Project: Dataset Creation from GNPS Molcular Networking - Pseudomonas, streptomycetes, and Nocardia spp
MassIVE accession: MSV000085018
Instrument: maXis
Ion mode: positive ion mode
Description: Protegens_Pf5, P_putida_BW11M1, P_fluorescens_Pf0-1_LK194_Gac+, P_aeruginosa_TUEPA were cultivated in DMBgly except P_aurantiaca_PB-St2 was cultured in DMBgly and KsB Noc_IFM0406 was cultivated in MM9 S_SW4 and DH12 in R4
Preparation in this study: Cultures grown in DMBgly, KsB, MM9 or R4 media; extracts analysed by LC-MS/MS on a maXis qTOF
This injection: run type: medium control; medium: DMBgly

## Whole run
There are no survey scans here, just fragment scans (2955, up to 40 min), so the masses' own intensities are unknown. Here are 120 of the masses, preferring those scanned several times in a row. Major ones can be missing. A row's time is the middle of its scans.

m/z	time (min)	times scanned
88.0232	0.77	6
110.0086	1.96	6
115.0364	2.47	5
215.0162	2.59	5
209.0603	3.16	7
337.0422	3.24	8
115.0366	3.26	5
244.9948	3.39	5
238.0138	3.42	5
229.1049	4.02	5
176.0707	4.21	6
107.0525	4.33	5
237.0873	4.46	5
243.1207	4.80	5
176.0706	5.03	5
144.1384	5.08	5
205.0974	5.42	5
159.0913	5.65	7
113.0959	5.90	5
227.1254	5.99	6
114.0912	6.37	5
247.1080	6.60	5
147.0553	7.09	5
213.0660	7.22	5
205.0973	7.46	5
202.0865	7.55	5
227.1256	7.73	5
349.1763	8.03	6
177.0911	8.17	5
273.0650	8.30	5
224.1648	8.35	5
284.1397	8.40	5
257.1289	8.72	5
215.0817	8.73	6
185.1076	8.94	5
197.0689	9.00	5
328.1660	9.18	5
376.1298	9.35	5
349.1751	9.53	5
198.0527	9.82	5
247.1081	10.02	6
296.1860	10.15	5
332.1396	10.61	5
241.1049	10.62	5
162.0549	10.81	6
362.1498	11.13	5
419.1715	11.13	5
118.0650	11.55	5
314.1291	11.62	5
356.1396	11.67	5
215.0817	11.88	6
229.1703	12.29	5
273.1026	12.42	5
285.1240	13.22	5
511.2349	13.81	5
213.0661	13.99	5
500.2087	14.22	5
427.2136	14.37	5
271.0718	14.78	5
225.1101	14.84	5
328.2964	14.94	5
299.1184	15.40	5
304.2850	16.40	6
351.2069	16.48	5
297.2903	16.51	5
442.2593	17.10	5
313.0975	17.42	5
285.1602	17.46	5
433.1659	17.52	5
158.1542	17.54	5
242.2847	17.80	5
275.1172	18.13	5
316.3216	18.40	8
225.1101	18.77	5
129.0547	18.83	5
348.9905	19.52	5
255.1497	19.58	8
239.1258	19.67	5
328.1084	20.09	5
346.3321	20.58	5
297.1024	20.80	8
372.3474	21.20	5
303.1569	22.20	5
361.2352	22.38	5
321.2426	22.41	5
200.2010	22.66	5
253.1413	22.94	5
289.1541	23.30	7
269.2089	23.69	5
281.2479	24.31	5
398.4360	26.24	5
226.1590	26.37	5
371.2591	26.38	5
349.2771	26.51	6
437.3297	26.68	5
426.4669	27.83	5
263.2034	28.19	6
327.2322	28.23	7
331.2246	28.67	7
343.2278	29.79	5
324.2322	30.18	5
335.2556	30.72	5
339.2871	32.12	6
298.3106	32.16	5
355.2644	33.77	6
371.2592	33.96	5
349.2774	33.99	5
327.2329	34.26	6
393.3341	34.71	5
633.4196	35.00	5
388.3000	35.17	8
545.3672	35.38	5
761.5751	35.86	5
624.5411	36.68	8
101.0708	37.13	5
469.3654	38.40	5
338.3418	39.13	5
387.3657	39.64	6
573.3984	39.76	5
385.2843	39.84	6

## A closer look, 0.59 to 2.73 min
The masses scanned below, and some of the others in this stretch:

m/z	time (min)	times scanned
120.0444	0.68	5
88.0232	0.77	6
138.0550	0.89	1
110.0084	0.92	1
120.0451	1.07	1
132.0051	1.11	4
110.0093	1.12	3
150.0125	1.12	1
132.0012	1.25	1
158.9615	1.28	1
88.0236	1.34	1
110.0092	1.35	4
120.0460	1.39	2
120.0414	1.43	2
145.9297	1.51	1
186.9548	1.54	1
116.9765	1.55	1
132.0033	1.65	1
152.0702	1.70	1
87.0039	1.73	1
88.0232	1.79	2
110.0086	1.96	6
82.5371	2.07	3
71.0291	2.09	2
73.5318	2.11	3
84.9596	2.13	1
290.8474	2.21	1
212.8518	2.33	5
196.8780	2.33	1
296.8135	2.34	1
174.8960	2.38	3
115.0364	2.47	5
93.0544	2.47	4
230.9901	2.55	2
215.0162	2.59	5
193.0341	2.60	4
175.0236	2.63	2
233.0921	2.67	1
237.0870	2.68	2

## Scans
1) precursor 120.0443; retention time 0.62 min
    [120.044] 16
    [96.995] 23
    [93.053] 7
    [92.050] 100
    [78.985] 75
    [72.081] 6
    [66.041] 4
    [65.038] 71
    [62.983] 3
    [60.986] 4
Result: Composition C7H6NO+; not identified further. Confidence 1.00.
Peak assignments:
65.038 C5H5+ (C2HNO lost)
92.050 C6H6N+ (CO lost)
120.044 C7H6NO+ (precursor)

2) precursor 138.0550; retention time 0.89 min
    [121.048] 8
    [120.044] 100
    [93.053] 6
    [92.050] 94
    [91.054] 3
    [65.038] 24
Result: Composition C7H8NO2+; not identified further. Confidence 1.00.
Peak assignments:
65.038 C5H5+ (C2H3NO2 lost)
92.050 C6H6N+ (CH2O2 lost)
120.044 C7H6NO+ (H2O lost)

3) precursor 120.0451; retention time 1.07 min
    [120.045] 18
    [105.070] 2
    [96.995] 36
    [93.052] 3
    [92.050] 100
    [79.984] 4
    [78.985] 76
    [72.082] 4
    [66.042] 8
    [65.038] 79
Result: Composition C7H6NO+; not identified further. Confidence 0.90.
Peak assignments:
65.038 C5H5+ (C2HNO lost)
92.050 C6H6N+ (CO lost)
120.045 C7H6NO+ (precursor)

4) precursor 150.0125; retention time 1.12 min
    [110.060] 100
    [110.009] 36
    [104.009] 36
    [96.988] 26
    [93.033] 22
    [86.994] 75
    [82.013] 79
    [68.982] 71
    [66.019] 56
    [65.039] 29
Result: No annotation.

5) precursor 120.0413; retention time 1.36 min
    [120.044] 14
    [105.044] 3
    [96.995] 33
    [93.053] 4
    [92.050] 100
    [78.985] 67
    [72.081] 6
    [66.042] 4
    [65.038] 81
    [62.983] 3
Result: By mass alone: 65.038 C5H5+.

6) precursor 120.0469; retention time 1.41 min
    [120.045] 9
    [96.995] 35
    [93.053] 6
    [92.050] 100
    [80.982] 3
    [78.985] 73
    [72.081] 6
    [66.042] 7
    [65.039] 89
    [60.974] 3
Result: Likely formula C7H5NO ([M+H]+, ion C7H6NO+). Confidence 0.87.
Ranked candidates for C7H5NO [M+H]+:
Benzoxazole, c1ccc2ocnc2c1: 0.12
Anthranil, c1ccc2nocc2c1: 0.09
2-Hydroxybenzonitrile, N#Cc1ccccc1O: 0.04
other: 0.75
Peak assignments:
65.039 C5H5+ (C2HNO lost)
92.050 C6H6N+ (CO lost)
120.045 C7H6NO+ (precursor)

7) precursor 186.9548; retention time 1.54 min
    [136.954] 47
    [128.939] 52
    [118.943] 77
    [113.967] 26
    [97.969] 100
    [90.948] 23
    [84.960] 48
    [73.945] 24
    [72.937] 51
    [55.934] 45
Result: Reads as inorganic or metal-containing ion. Confidence 0.65.

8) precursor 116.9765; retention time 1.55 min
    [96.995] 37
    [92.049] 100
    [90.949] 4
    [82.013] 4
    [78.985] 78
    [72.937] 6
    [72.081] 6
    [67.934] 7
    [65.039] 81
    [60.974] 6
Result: No confident match or formula.

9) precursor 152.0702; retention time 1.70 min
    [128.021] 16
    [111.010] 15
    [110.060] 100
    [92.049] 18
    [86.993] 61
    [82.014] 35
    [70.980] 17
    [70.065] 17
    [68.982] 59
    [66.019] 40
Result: Ion formula probably C8H10NO2+. Some main peaks are unassigned, so the spectrum may be mixed.

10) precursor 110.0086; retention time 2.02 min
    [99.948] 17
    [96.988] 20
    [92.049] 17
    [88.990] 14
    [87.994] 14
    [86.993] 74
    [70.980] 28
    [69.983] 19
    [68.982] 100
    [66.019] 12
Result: Probably not a sample metabolite as such: magnesium adduct ion, MgC3H4NO2+. A better scan would help confirm this. Confidence 0.72.

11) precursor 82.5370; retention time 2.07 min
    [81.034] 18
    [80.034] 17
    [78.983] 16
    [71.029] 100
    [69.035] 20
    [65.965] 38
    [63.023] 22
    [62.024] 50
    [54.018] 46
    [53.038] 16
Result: No annotation.

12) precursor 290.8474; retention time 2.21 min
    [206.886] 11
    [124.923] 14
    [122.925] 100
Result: Reads as inorganic or metal-containing ion. Confidence 0.80.

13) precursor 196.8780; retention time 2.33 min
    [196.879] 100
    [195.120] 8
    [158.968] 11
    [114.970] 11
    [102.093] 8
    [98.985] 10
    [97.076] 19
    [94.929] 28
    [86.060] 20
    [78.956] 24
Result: Unknown.

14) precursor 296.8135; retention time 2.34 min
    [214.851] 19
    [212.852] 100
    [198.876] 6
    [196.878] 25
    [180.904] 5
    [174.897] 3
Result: Reads as inorganic or metal-containing ion. Confidence 0.80.

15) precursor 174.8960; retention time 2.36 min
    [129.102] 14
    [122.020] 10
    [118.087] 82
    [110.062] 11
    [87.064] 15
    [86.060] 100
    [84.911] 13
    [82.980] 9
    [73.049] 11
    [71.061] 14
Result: No confident match or formula.

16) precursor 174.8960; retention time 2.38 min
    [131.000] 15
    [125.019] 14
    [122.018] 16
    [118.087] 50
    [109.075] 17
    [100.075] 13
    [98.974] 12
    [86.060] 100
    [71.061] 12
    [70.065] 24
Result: Not annotated.

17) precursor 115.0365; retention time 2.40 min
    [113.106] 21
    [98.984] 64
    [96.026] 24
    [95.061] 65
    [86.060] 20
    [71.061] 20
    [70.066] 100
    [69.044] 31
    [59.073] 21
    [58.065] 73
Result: By mass alone: 69.044 C3H5N2+.

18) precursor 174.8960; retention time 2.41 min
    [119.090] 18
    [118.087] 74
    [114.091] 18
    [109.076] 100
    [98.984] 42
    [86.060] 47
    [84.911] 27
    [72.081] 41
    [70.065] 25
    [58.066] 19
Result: Not annotated.

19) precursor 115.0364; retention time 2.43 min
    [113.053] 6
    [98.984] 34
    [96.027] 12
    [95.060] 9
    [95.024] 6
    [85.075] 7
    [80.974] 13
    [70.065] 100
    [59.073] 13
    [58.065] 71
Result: Not annotated.

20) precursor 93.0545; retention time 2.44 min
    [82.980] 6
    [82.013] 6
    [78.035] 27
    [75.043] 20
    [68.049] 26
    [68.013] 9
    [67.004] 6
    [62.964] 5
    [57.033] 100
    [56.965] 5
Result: [M+H]+ of C3H8O3; best candidate, uncertain: Glycerol, OCC(O)CO. Confidence 0.64. Class: Organooxygen compounds. A better scan would help confirm this.
Ranked candidates for C3H8O3 [M+H]+:
Glycerol, OCC(O)CO: 0.64
propane-1,1,2-triol, CC(O)C(O)O: 0.05
other: 0.31
Peak assignments:
57.033 C3H5O+ (2 H2O lost)
75.043 C3H7O2+ (H2O lost)

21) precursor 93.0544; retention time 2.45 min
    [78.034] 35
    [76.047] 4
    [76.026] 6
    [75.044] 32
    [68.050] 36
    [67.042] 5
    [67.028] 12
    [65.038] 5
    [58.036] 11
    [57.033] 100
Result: [M+H]+ of C3H8O3; best candidate, uncertain: Glycerol, OCC(O)CO. Confidence 0.59. Class: Organooxygen compounds.
Ranked candidates for C3H8O3 [M+H]+:
Glycerol, OCC(O)CO: 0.59
propane-1,1,2-triol, CC(O)C(O)O: 0.07
propane-1,2,2-triol, CC(O)(O)CO: 0.04
other: 0.30
Peak assignments:
57.033 C3H5O+ (2 H2O lost)
75.044 C3H7O2+ (H2O lost)

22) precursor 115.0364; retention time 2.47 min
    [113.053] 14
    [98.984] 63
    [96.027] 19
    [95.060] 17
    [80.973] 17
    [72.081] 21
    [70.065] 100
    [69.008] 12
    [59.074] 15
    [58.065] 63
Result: Appears at about the same time as scan 20, and together they fit one molecule, C3H8O3, as [M+H]+ there and [M+Na]+ here. From this scan alone: By mass alone: 69.008 C2HN2O+.

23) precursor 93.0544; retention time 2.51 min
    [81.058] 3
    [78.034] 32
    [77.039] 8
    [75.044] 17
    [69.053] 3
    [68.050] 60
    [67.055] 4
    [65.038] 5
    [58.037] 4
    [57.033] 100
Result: [M+H]+ of C3H8O3; best candidate, uncertain: Glycerol, OCC(O)CO. Confidence 0.68. Class: Organooxygen compounds.
Ranked candidates for C3H8O3 [M+H]+:
Glycerol, OCC(O)CO: 0.68
propane-1,1,2-triol, CC(O)C(O)O: 0.07
other: 0.25
Peak assignments:
57.033 C3H5O+ (2 H2O lost)
75.044 C3H7O2+ (H2O lost)

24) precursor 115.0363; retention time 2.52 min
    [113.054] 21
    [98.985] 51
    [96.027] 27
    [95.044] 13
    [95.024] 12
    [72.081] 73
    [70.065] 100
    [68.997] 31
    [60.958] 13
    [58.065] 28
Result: Appears at about the same time as scan 20, and the two masses fit one molecule, C3H8O3, as [M+H]+ there and [M+Na]+ here. Without that clue: No confident match or formula.

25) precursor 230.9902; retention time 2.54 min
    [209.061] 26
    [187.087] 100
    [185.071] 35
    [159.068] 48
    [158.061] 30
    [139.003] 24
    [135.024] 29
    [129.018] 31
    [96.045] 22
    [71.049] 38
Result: Composition C6H8KO7+; not identified further. Another ion of the same compound would help confirm this. Some main peaks are unassigned, so the spectrum may be mixed.

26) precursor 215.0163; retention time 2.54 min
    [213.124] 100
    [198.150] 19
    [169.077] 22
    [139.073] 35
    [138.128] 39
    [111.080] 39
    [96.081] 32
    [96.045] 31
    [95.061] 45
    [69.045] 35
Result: No annotation.

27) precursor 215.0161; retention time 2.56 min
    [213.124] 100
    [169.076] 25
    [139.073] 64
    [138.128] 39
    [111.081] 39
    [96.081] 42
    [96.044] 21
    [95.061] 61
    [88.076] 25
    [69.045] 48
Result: Unassigned.

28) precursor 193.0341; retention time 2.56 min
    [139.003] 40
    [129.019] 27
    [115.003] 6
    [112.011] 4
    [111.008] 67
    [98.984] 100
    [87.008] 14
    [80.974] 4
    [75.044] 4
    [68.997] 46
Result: Composition C6H9O7+; not identified further. Confidence 1.00. Class: Carboxylic acids and derivatives.
Peak assignments:
68.997 C3HO2+
87.008 C3H3O3+
111.008 C5H3O3+
115.003 C4H3O4+ (C2H6O3 lost)
129.019 C5H5O4+ (CH2O2 + H2O lost)

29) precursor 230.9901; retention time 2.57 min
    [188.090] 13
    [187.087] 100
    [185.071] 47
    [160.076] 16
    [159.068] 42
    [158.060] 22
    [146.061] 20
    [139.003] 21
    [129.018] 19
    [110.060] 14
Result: Composition C6H8KO7+; not identified further. Another ion of the same compound would help confirm this. Some main peaks are unassigned, so the spectrum may be mixed.

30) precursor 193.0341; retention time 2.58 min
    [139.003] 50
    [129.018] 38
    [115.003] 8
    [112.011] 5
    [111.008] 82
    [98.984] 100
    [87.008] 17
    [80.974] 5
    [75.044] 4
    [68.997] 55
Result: Composition C6H9O7+; not identified further. Confidence 1.00. Class: Carboxylic acids and derivatives.
Peak assignments:
68.997 C3HO2+
87.008 C3H3O3+
111.008 C5H3O3+
115.003 C4H3O4+ (C2H6O3 lost)
129.018 C5H5O4+ (CH2O2 + H2O lost)

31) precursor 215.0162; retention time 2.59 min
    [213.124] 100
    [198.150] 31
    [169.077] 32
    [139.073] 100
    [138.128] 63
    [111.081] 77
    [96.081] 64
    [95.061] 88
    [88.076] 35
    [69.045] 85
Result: No confident match or formula.

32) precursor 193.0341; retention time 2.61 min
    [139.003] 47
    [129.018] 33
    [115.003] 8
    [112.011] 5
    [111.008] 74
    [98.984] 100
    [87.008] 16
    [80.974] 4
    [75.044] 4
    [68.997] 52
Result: Composition C6H9O7+; not identified further. Confidence 1.00. Class: Carboxylic acids and derivatives.
Peak assignments:
68.997 C3HO2+
87.008 C3H3O3+
111.008 C5H3O3+
115.003 C4H3O4+ (C2H6O3 lost)
129.018 C5H5O4+ (CH2O2 + H2O lost)

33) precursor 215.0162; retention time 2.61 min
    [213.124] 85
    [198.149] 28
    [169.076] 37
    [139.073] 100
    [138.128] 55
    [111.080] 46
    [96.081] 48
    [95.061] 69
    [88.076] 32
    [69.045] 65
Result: Unassigned.

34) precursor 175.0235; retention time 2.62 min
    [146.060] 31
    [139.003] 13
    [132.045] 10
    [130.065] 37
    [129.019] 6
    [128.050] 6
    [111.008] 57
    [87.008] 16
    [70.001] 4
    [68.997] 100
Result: Likely formula C6H6O6 ([M+H]+, ion C6H7O6+). A better scan would help confirm this. Confidence 0.89.
Peak assignments:
68.997 C3HO2+
87.008 C3H3O3+ (C3H4O3 lost)
111.008 C5H3O3+ (CH2O2 + H2O lost)
129.019 C5H5O4+ (CH2O2 lost)

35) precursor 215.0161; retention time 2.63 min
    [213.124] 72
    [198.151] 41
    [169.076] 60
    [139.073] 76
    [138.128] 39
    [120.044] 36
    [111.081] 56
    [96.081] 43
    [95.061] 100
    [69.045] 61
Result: No confident match or formula.

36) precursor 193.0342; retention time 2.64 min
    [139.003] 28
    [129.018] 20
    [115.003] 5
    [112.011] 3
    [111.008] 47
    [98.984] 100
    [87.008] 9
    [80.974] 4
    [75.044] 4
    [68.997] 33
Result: Composition C6H9O7+; not identified further. Confidence 1.00. Class: Carboxylic acids and derivatives.
Peak assignments:
68.997 C3HO2+
75.044 C3H7O2+
87.008 C3H3O3+
111.008 C5H3O3+
115.003 C4H3O4+ (C2H6O3 lost)
129.018 C5H5O4+ (CH2O2 + H2O lost)

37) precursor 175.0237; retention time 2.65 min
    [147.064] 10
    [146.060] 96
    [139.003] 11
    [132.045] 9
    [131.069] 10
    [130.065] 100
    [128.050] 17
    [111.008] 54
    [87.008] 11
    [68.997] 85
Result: Likely formula C6H6O6 ([M+H]+, ion C6H7O6+).

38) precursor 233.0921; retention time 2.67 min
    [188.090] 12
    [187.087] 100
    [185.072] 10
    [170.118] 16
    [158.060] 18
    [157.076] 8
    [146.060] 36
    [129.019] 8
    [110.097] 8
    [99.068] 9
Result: Likely formula C12H12N2O3 ([M+H]+, ion C12H13N2O3+). Confidence 0.97. Class: Carboxylic acids and derivatives.
Ranked candidates for C12H12N2O3 [M+H]+:
2-oxospiro[1H-indole-3,4'-pyrrolidine]-2'-carboxylic acid, O=C(O)C1CC2(CN1)C(=O)Nc1ccccc12: 0.08
O=C1NCCC2c3c(cccc31)NC2C(=O)O: 0.03
other: 0.89
Peak assignments:
146.060 C9H8NO+ (C3H5NO2 lost)
157.076 C10H9N2+ (C2H4O3 lost)
158.060 C10H8NO+ (C2H5NO2 lost)
185.072 C11H9N2O+ (CH4O2 lost)
187.087 C11H11N2O+ (CH2O2 lost)

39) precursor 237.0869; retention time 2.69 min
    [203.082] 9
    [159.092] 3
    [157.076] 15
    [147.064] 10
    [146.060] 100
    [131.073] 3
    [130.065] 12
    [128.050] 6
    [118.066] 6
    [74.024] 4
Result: Likely formula C11H12N2O4 ([M+H]+, ion C11H13N2O4+). Confidence 0.93.
Ranked candidates for C11H12N2O4 [M+H]+:
O=C(O)C1CC2(OO)c3ccccc3NC2N1: 0.11
NC(CC12OOC1Nc1ccccc12)C(=O)O: 0.11
Formylkynurenine, NC(CC(=O)c1ccccc1NC=O)C(=O)O: 0.08
O=C(O)C1CC2c3ccccc3N(O)C2(O)N1: 0.07
2-amino-3-[(3S)-3-hydroperoxyindol-3-yl]propanoic acid, NC(CC1(OO)C=Nc2ccccc21)C(=O)O: 0.06
other: 0.57
Peak assignments:
118.066 C8H8N+
128.050 C9H6N+
130.065 C9H8N+
146.060 C9H8NO+ (C2H5NO3 lost)
157.076 C10H9N2+ (CH4O4 lost)

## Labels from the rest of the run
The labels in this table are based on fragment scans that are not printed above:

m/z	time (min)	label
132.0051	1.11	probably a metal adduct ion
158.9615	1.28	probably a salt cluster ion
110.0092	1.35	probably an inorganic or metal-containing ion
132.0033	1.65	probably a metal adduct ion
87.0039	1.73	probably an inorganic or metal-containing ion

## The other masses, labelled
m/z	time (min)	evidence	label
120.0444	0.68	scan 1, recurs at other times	C7H6NO+ (perhaps background, or a peak's tail)
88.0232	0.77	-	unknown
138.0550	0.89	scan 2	C7H8NO2+
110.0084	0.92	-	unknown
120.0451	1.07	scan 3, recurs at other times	C7H6NO+ (perhaps background, or a peak's tail)
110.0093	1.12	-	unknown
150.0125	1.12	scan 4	unknown
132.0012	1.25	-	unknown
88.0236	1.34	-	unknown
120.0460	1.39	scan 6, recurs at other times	probably C7H5NO [M+H]+ (perhaps background, or a peak's tail)
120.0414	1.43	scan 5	unknown
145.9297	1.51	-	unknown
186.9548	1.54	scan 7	probably an inorganic or metal-containing ion
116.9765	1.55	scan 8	unknown
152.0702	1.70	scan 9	tentatively C8H10NO2+ (the spectrum may be mixed)
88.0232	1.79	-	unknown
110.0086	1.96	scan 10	probably a magnesium adduct ion
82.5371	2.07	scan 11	unknown
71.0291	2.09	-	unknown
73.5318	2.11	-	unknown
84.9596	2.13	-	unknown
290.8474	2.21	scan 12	probably an inorganic or metal-containing ion
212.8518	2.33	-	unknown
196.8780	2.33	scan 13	unknown
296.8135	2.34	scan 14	probably an inorganic or metal-containing ion
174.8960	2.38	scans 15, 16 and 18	unknown
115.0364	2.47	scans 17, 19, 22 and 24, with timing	probably [M+Na]+ of the molecule that gives 93.0544 (tentatively Glycerol)
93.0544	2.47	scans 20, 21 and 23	tentatively Glycerol, C3H8O3 [M+H]+
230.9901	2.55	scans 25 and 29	probably C6H8KO7+ (the spectrum may be mixed)
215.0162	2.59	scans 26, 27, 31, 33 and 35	unknown
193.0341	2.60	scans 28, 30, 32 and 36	C6H9O7+
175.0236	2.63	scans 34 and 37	probably C6H6O6 [M+H]+
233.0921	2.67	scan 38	probably C12H12N2O3 [M+H]+
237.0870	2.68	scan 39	probably C11H12N2O4 [M+H]+

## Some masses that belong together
- At 2.47 min, 2 masses probably come from one molecule, tentatively Glycerol (C3H8O3): 93.0544 [M+H]+ and 115.0364 [M+Na]+.